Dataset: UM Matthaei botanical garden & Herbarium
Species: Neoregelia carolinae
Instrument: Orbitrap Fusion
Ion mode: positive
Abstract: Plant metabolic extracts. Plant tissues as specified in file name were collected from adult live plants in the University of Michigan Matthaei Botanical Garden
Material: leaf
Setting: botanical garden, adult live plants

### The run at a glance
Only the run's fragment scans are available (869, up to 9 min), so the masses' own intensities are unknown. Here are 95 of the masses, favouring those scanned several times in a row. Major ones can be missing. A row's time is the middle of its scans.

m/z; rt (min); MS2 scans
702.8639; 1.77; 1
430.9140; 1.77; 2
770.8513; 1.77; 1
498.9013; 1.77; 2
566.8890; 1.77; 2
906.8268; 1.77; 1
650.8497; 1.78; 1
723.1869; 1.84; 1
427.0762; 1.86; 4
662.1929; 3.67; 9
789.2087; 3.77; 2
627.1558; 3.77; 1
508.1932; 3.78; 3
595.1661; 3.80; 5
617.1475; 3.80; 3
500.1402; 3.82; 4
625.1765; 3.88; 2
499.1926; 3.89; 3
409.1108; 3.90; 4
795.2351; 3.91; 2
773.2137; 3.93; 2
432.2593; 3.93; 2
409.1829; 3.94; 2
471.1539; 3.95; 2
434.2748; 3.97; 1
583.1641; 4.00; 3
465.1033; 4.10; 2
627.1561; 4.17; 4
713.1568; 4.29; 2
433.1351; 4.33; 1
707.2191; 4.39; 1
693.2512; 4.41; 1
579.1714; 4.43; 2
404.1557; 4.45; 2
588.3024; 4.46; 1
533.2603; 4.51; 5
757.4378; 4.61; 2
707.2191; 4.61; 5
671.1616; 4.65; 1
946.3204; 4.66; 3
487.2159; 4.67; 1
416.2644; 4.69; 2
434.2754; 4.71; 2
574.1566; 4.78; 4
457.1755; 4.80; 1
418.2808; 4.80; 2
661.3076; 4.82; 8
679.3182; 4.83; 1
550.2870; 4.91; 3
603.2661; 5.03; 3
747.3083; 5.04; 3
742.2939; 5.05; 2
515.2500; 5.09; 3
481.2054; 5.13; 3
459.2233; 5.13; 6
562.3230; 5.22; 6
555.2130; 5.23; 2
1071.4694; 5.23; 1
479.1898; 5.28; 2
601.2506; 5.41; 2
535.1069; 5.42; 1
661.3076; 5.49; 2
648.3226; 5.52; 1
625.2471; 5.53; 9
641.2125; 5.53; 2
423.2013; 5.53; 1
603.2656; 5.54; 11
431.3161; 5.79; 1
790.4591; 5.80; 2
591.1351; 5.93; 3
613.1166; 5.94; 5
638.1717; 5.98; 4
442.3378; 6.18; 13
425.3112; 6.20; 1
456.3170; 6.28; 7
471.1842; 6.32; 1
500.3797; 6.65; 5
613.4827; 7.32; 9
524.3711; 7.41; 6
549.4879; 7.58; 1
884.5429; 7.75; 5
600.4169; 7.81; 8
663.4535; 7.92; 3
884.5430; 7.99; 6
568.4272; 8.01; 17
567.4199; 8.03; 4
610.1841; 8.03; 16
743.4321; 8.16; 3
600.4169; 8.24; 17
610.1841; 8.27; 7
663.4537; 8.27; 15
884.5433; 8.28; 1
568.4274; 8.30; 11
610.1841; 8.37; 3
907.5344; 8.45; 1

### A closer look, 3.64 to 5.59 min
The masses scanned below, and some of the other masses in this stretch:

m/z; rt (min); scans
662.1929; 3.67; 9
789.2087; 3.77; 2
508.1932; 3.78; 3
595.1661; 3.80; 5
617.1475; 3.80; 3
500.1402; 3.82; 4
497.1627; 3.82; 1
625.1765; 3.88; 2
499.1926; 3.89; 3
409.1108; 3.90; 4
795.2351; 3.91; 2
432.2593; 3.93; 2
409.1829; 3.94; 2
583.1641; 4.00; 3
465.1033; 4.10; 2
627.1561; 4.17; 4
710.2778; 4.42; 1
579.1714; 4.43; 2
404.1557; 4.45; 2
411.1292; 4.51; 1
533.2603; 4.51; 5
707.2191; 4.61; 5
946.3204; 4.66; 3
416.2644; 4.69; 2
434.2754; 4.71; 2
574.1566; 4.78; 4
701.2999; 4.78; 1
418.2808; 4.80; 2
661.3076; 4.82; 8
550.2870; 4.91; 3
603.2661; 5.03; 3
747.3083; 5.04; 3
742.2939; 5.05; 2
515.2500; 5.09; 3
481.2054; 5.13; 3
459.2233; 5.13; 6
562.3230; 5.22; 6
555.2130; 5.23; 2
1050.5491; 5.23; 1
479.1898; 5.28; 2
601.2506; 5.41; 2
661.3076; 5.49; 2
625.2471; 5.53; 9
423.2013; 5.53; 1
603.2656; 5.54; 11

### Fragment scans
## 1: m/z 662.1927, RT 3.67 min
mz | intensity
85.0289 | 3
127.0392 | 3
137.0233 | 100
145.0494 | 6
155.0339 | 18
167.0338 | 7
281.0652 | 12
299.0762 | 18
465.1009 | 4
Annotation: Likely formula C27H32O18 ([M+NH4]+, ion C27H36NO18+).
Annotated peaks:
  299.0762 C13H15O8+
  281.0652 C13H13O7+
  167.0338 C8H7O4+
  155.0339 C7H7O4+
  145.0494 C6H9O4+
  137.0233 C7H5O3+

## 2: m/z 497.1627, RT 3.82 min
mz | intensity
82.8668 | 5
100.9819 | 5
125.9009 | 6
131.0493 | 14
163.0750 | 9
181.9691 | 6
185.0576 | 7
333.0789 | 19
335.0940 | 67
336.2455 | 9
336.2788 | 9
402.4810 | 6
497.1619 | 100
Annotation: Likely formula C21H30O12 ([M+Na]+, ion C21H30NaO12+). Class: Fatty Acyls.
Possible structures for C21H30O12 [M+Na]+ (probability):
  COc1cc(C=CCOC2OC(COC3OCC(O)(CO)C3O)C(O)C(O)C2O)ccc1O (0.14)
  other (0.86)
Annotated peaks:
  497.1619 C21H30NaO12+ precursor
  335.0940 C11H20NaO10+ (C10H10O2 lost)
  333.0789 C11H18NaO10+ (C10H12O2 lost)
  185.0576 C10H10NaO2+
  163.0750 C10H11O2+
  131.0493 C9H7O+

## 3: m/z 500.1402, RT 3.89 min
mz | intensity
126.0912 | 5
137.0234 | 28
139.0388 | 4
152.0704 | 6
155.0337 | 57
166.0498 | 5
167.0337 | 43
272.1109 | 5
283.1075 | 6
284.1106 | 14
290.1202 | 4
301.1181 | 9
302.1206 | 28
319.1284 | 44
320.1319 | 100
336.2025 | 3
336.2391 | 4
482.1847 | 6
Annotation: Best ion formula, uncertain: C21H26NO13+. Another ion of the same compound would help confirm this.
Annotated peaks:
  319.1284 C13H21NO8+•
  167.0337 C8H7O4+
  166.0498 C8H8NO3+
  155.0337 C7H7O4+
  152.0704 C8H10NO2+
  137.0234 C7H5O3+

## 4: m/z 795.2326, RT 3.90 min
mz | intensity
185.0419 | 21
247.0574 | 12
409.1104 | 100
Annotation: Composition C34H44NaO20+; not identified further.
Annotated peaks:
  409.1104 C17H22NaO10+
  247.0574 C11H12NaO5+
  185.0419 C6H10NaO5+

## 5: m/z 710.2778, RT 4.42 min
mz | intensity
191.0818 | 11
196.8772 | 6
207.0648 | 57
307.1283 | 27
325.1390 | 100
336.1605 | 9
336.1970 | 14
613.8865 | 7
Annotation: Candidate ion formulas, none certain: C32H44N3O15+, score 0.10.

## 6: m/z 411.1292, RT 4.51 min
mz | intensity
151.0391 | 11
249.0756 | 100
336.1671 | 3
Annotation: Best ion formula, uncertain: C19H23O10+.
Possible structures for C19H22O10 [M+H]+ (probability):
  aloenin, COc1cc(-c2c(C)cc(O)cc2OC2OC(CO)C(O)C(O)C2O)oc(=O)c1 (0.23)
  other (0.77)
Annotated peaks:
  249.0756 C13H13O5+ (C6H10O5 lost)
  151.0391 C8H7O3+

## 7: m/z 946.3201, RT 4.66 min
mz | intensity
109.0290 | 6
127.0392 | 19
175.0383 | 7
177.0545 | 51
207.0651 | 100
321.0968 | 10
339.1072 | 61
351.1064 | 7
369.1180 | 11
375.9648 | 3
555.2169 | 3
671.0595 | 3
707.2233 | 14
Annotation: Likely formula C41H52O24 ([M+NH4]+, ion C41H56NO24+).
Annotated peaks:
  707.2233 C26H43O22+
  369.1180 C17H21O9+
  351.1064 C17H19O8+
  339.1072 C16H19O8+
  321.0968 C16H17O7+
  207.0651 C11H11O4+
  177.0545 C10H9O3+
  175.0383 C10H7O3+
  127.0392 C6H7O3+
  109.0290 C6H5O2+

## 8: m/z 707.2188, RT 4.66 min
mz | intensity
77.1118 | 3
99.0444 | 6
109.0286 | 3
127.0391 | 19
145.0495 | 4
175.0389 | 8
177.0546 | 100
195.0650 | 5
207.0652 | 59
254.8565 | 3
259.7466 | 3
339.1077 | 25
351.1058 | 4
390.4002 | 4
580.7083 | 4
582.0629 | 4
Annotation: Composition C33H39O17+; not identified further. Class: Cinnamic acids and derivatives.
Possible structures for C33H40O18 [M+H-H2O]+ (probability):
  2-Feruloyl-1-sinapoylgentiobiose, COc1cc(C=CC(=O)OC2C(OC(=O)C=Cc3cc(OC)c(O)c(OC)c3)OC(COC3OC(CO)C(O)C(O)C3O)C(O)C2O)ccc1O (0.08)
  COc1cc(C=CC(=O)OC2C(O)C(CO)OC(OC3(CO)OC(COC(=O)C=Cc4cc(OC)c(O)c(OC)c4)C(O)C3O)C2O)ccc1O (0.06)
  COc1cc(C=CC(=O)OCC2OC(CO)(OC3OC(CO)C(O)C(OC(=O)C=Cc4cc(OC)c(O)c(OC)c4)C3O)C(O)C2O)ccc1O (0.05)
  Arillanin A, COc1cc(C=CC(=O)OC2C(O)C(CO)OC2(CO)OC2OC(COC(=O)C=Cc3cc(OC)c(O)c(OC)c3)C(O)C(O)C2O)ccc1O (0.03)
  other (0.78)
Annotated peaks:
  339.1077 C16H19O8+
  207.0652 C11H11O4+
  195.0650 C10H11O4+
  177.0546 C10H9O3+
  175.0389 C10H7O3+
  145.0495 C6H9O4+
  127.0391 C6H7O3+
  99.0444 C5H7O2+

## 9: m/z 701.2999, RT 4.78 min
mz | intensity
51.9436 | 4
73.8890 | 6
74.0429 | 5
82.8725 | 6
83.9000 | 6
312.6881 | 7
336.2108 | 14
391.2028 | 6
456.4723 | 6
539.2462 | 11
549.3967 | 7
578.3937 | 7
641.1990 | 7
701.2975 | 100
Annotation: Composition C31H50NaO16+; not identified further. Another ion of the same compound would help confirm this.

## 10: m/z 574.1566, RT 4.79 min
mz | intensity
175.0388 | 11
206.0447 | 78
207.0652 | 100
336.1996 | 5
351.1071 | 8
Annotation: Likely formula C27H27NO13 ([M+H]+, ion C27H28NO13+). Class: Organooxygen compounds.
Annotated peaks:
  351.1071 C17H19O8+
  207.0652 C11H11O4+
  206.0447 C10H8NO4+
  175.0388 C10H7O3+

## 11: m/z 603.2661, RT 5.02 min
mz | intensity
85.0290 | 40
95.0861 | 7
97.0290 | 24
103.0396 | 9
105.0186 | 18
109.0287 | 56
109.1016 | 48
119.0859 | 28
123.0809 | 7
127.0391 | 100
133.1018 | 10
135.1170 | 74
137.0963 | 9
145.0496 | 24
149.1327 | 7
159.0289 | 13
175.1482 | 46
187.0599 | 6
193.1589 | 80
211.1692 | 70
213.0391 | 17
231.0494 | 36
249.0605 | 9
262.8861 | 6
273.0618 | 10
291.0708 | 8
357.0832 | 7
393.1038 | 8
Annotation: Composition C28H43O14+; not identified further.
Annotated peaks:
  393.1038 C15H21O12+
  357.0832 C15H17O10+
  291.0708 C11H15O9+
  273.0618 C11H13O8+
  249.0605 C9H13O8+
  231.0494 C9H11O7+
  213.0391 C9H9O6+
  211.1692 C13H23O2+
  193.1589 C13H21O+
  187.0599 C8H11O5+
  175.1482 C13H19+
  159.0289 C6H7O5+
  149.1327 C11H17+
  145.0496 C6H9O4+
  137.0963 C9H13O+
  135.1170 C10H15+
  133.1018 C10H13+
  127.0391 C6H7O3+
  123.0809 C8H11O+
  119.0859 C9H11+
  109.1016 C8H13+
  109.0287 C6H5O2+
  105.0186 C3H5O4+
  103.0396 C4H7O3+
  97.0290 C5H5O2+
  95.0861 C7H11+
  85.0290 C4H5O2+

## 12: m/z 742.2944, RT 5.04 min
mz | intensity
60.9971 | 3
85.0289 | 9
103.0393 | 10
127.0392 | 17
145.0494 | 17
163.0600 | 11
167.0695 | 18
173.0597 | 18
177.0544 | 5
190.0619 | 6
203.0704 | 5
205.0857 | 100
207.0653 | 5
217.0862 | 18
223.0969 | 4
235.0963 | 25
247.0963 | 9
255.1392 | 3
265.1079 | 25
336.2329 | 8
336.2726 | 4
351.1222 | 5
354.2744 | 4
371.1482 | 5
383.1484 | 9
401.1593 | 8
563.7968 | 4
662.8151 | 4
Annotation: Likely formula C34H44O17 ([M+NH4]+, ion C34H48NO17+). Class: Lignan glycosides.
Possible structures for C34H44O17 [M+NH4]+ (probability):
  COc1cc(C2OCC3C(c4cc(OC)c(OC5OC(COC(=O)CC(C)(O)CC(=O)O)C(O)C(O)C5O)c(OC)c4)OCC23)cc(OC)c1O (0.49)
  other (0.51)
Annotated peaks:
  401.1593 C22H25O7+
  383.1484 C22H23O6+
  371.1482 C21H23O6+
  351.1222 C21H19O5+
  336.2329 C23H30NO+
  265.1079 C14H17O5+
  247.0963 C14H15O4+
  235.0963 C13H15O4+
  217.0862 C13H13O3+
  207.0653 C11H11O4+
  205.0857 C12H13O3+
  203.0704 C12H11O3+
  177.0544 C10H9O3+
  173.0597 C11H9O2+
  163.0600 C6H11O5+
  145.0494 C6H9O4+
  127.0392 C6H7O3+
  103.0393 C4H7O3+
  85.0289 C4H5O2+

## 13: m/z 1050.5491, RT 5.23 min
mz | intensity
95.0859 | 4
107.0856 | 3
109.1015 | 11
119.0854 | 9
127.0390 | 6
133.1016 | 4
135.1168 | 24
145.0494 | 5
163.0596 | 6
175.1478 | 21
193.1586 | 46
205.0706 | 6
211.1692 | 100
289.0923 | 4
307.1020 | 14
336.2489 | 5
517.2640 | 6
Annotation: Best ion formula, uncertain: C50H84NO22+.
Annotated peaks:
  517.2640 C25H41O11+
  307.1020 C12H19O9+
  289.0923 C12H17O8+
  211.1692 C13H23O2+
  205.0706 C8H13O6+
  193.1586 C13H21O+
  175.1478 C13H19+
  163.0596 C6H11O5+
  145.0494 C6H9O4+
  135.1168 C10H15+
  127.0390 C6H7O3+
  119.0854 C9H11+
  109.1015 C8H13+
  95.0859 C7H11+

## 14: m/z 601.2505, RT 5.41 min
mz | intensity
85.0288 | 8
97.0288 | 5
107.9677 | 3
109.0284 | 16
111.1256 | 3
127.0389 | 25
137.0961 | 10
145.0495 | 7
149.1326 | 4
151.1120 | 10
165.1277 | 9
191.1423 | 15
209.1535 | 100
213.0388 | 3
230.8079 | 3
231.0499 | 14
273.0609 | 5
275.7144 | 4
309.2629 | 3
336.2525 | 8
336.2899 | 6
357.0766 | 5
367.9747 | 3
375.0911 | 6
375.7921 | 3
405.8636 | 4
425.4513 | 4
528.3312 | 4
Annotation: Likely formula C28H40O14 ([M+H]+, ion C28H41O14+).
Possible structures for C28H40O14 [M+H]+ (probability):
  CC1=CC(=O)CC(C)(C)C1C=CC(C)OC1OC(COC(=O)CC(=O)O)C(O)C(OC(=O)CC(C)(O)CC(=O)O)C1O (in silico) (0.11)
  other (0.89)
Annotated peaks:
  375.0911 C15H19O11+
  273.0609 C11H13O8+
  231.0499 C9H11O7+
  209.1535 C13H21O2+
  165.1277 C11H17O+
  151.1120 C10H15O+
  149.1326 C11H17+
  145.0495 C6H9O4+
  137.0961 C9H13O+
  127.0389 C6H7O3+
  109.0284 C6H5O2+
  97.0288 C5H5O2+
  85.0288 C4H5O2+

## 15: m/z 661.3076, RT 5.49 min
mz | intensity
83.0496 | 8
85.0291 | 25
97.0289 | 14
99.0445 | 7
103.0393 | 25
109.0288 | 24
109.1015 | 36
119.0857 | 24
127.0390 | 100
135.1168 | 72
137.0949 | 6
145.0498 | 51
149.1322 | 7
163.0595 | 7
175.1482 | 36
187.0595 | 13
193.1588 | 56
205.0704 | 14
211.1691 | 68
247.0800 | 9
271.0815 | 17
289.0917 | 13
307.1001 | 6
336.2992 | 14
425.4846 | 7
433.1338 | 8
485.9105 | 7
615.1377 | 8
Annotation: Likely formula C31H48O15 ([M+H]+, ion C31H49O15+).
Annotated peaks:
  433.1338 C18H25O12+
  289.0917 C12H17O8+
  271.0815 C12H15O7+
  211.1691 C13H23O2+
  205.0704 C8H13O6+
  193.1588 C13H21O+
  187.0595 C8H11O5+
  175.1482 C13H19+
  163.0595 C6H11O5+
  149.1322 C11H17+
  145.0498 C6H9O4+
  135.1168 C10H15+
  127.0390 C6H7O3+
  119.0857 C9H11+
  109.1015 C8H13+
  109.0288 C6H5O2+
  103.0393 C4H7O3+
  99.0445 C5H7O2+
  97.0289 C5H5O2+
  85.0291 C4H5O2+
  83.0496 C5H7O+

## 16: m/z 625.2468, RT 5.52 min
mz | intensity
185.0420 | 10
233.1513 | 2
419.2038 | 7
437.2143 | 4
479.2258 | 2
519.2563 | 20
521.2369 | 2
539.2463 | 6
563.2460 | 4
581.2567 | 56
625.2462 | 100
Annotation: Likely formula C28H42O14 ([M+Na]+, ion C28H42NaO14+).
Annotated peaks:
  625.2462 C28H42NaO14+ precursor
  581.2567 C27H42NaO12+ (CO2 lost)
  563.2460 C27H40NaO11+ (CH2O3 lost)
  539.2463 C25H40NaO11+ (C3H2O3 lost)
  519.2563 C26H40NaO9+ (C2H2O5 lost)
  437.2143 C21H34NaO8+ (C7H8O6 lost)
  419.2038 C21H32NaO7+
  185.0420 C6H10NaO5+

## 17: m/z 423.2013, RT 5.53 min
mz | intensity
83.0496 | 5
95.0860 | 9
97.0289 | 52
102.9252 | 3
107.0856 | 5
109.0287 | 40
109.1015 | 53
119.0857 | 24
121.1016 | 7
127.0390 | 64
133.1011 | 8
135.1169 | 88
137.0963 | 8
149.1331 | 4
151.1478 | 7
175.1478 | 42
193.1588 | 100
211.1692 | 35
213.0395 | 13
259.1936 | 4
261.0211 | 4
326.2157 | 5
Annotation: Composition C22H31O8+; not identified further.
Annotated peaks:
  213.0395 C9H9O6+
  211.1692 C13H23O2+
  193.1588 C13H21O+
  175.1478 C13H19+
  151.1478 C11H19+
  149.1331 C11H17+
  137.0963 C9H13O+
  135.1169 C10H15+
  133.1011 C10H13+
  127.0390 C6H7O3+
  121.1016 C9H13+
  119.0857 C9H11+
  109.1015 C8H13+
  109.0287 C6H5O2+
  107.0856 C8H11+
  97.0289 C5H5O2+
  95.0860 C7H11+
  83.0496 C5H7O+

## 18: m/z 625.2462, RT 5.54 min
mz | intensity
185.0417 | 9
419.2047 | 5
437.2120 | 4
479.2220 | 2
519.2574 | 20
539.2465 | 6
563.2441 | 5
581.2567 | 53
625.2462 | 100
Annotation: Likely formula C28H42O14 ([M+Na]+, ion C28H42NaO14+).
Annotated peaks:
  625.2462 C28H42NaO14+ precursor
  581.2567 C27H42NaO12+ (CO2 lost)
  539.2465 C25H40NaO11+ (C3H2O3 lost)
  519.2574 C26H40NaO9+ (C2H2O5 lost)
  419.2047 C21H32NaO7+
  185.0417 C6H10NaO5+

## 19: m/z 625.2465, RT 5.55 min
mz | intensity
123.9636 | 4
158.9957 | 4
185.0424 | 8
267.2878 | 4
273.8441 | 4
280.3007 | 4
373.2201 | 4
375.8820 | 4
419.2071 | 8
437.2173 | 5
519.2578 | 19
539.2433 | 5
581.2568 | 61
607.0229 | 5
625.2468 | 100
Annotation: Likely formula C28H42O14 ([M+Na]+, ion C28H42NaO14+).
Annotated peaks:
  625.2468 C28H42NaO14+ precursor
  581.2568 C27H42NaO12+ (CO2 lost)
  519.2578 C26H40NaO9+ (C2H2O5 lost)
  419.2071 C23H31O7+
  373.2201 C17H34NaO7+
  185.0424 C6H10NaO5+

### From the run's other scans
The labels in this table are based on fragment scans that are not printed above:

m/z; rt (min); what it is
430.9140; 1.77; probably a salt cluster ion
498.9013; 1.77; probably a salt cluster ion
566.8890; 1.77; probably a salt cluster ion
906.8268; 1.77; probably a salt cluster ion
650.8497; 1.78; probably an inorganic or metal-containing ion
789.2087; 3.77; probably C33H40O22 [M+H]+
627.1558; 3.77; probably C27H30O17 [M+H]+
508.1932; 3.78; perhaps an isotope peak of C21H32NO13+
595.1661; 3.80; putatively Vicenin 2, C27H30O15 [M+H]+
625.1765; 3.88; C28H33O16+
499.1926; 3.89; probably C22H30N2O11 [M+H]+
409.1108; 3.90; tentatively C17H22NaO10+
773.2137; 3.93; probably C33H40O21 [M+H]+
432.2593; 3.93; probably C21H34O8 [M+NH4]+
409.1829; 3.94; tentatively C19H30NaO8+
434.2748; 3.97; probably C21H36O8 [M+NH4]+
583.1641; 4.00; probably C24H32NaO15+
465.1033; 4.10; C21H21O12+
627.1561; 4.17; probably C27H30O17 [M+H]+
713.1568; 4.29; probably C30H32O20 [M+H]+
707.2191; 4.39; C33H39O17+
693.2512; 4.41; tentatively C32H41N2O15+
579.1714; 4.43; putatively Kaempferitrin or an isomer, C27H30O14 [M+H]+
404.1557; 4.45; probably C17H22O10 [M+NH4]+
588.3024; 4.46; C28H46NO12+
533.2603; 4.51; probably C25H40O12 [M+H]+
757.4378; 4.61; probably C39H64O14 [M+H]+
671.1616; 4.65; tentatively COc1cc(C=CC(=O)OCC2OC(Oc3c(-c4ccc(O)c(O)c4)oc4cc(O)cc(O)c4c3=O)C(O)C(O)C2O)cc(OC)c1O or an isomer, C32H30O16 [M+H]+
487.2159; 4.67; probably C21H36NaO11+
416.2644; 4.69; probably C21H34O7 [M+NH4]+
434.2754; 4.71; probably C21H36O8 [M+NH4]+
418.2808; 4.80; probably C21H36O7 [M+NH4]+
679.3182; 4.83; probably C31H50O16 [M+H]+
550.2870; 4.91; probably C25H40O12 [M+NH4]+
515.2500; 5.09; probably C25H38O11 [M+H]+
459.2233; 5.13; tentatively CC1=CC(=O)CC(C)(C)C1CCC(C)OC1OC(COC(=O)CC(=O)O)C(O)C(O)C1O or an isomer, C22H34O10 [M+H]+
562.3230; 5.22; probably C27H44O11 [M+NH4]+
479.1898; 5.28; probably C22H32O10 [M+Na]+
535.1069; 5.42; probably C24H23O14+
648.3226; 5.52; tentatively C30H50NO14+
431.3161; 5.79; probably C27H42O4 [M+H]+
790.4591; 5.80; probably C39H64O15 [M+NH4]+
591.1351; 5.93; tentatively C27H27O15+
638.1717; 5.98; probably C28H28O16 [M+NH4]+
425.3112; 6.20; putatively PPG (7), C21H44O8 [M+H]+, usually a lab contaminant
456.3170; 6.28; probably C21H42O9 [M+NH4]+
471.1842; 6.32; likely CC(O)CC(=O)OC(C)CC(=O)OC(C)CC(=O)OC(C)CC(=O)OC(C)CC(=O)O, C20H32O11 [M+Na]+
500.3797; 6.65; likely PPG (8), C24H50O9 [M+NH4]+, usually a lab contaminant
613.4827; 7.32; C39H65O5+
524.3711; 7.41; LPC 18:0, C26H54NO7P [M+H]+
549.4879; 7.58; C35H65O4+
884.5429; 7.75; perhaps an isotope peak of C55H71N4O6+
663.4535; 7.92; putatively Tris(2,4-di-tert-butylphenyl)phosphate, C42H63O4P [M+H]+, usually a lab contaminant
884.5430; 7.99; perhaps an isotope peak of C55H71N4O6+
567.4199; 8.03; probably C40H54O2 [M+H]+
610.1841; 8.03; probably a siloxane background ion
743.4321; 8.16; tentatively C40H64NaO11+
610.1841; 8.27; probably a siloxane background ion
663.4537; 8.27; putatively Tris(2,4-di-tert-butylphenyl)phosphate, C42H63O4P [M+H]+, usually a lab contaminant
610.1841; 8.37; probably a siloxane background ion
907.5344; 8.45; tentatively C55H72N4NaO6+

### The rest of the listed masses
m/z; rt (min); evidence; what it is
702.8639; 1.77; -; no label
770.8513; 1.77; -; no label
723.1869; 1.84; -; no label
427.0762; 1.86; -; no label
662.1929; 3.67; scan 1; probably C27H32O18 [M+NH4]+
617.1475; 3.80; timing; probably [M+Na]+ of the molecule that gives 595.1661 (putatively Vicenin 2)
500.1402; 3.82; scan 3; tentatively C21H26NO13+
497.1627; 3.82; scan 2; probably C21H30O12 [M+Na]+
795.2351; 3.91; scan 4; C34H44NaO20+
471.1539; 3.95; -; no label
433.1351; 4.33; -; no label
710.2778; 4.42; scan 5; no label
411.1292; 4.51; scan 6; tentatively C19H23O10+
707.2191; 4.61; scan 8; C33H39O17+
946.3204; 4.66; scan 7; probably C41H52O24 [M+NH4]+
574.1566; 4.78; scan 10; probably C27H27NO13 [M+H]+
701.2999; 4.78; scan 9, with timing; probably [M+Na]+ of the molecule that gives 679.3182 (C31H50O16)
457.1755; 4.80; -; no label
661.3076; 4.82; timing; probably [M+H-H2O]+ of the molecule that gives 679.3182 (C31H50O16)
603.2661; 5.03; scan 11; C28H43O14+
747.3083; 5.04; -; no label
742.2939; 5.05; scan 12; probably C34H44O17 [M+NH4]+
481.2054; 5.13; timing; probably [M+Na]+ of the molecule that gives 459.2233 (C22H34O10)
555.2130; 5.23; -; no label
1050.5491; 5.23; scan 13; tentatively C50H84NO22+
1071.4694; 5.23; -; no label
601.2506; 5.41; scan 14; probably C28H40O14 [M+H]+
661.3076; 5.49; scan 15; probably C31H48O15 [M+H]+
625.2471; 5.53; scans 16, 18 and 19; probably C28H42O14 [M+Na]+
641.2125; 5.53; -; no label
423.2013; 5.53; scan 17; C22H31O8+
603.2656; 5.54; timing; probably [M+H]+ of the molecule that gives 625.2471 (C28H42O14)
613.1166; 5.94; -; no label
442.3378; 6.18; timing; probably [M+NH4]+ of the molecule that gives 425.3112 (putatively PPG (7)), usually a lab contaminant
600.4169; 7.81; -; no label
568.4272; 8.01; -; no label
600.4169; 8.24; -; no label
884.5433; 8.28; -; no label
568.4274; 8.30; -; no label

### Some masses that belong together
- At 3.80 min, 2 masses probably come from one molecule, putatively Vicenin 2 (C27H30O15): 595.1661 [M+H]+ and 617.1475 [M+Na]+.
- At 4.83 min, 3 masses probably come from one molecule, C31H50O16: 679.3182 [M+H]+, 701.2999 [M+Na]+ and 661.3076 [M+H-H2O]+.
- At 5.13 min, 2 masses probably come from one molecule, tentatively CC1=CC(=O)CC(C)(C)C1CCC(C)OC1OC(COC(=O)CC(=O)O)C(O)C(O)C1O or an isomer (C22H34O10): 459.2233 [M+H]+ and 481.2054 [M+Na]+.
- At 5.53 min, 2 masses probably come from one molecule, C28H42O14: 625.2471 [M+Na]+ and 603.2656 [M+H]+.
- At 6.20 min, 2 masses probably come from one molecule, putatively PPG (7) (C21H44O8), usually a lab contaminant: 425.3112 [M+H]+ and 442.3378 [M+NH4]+.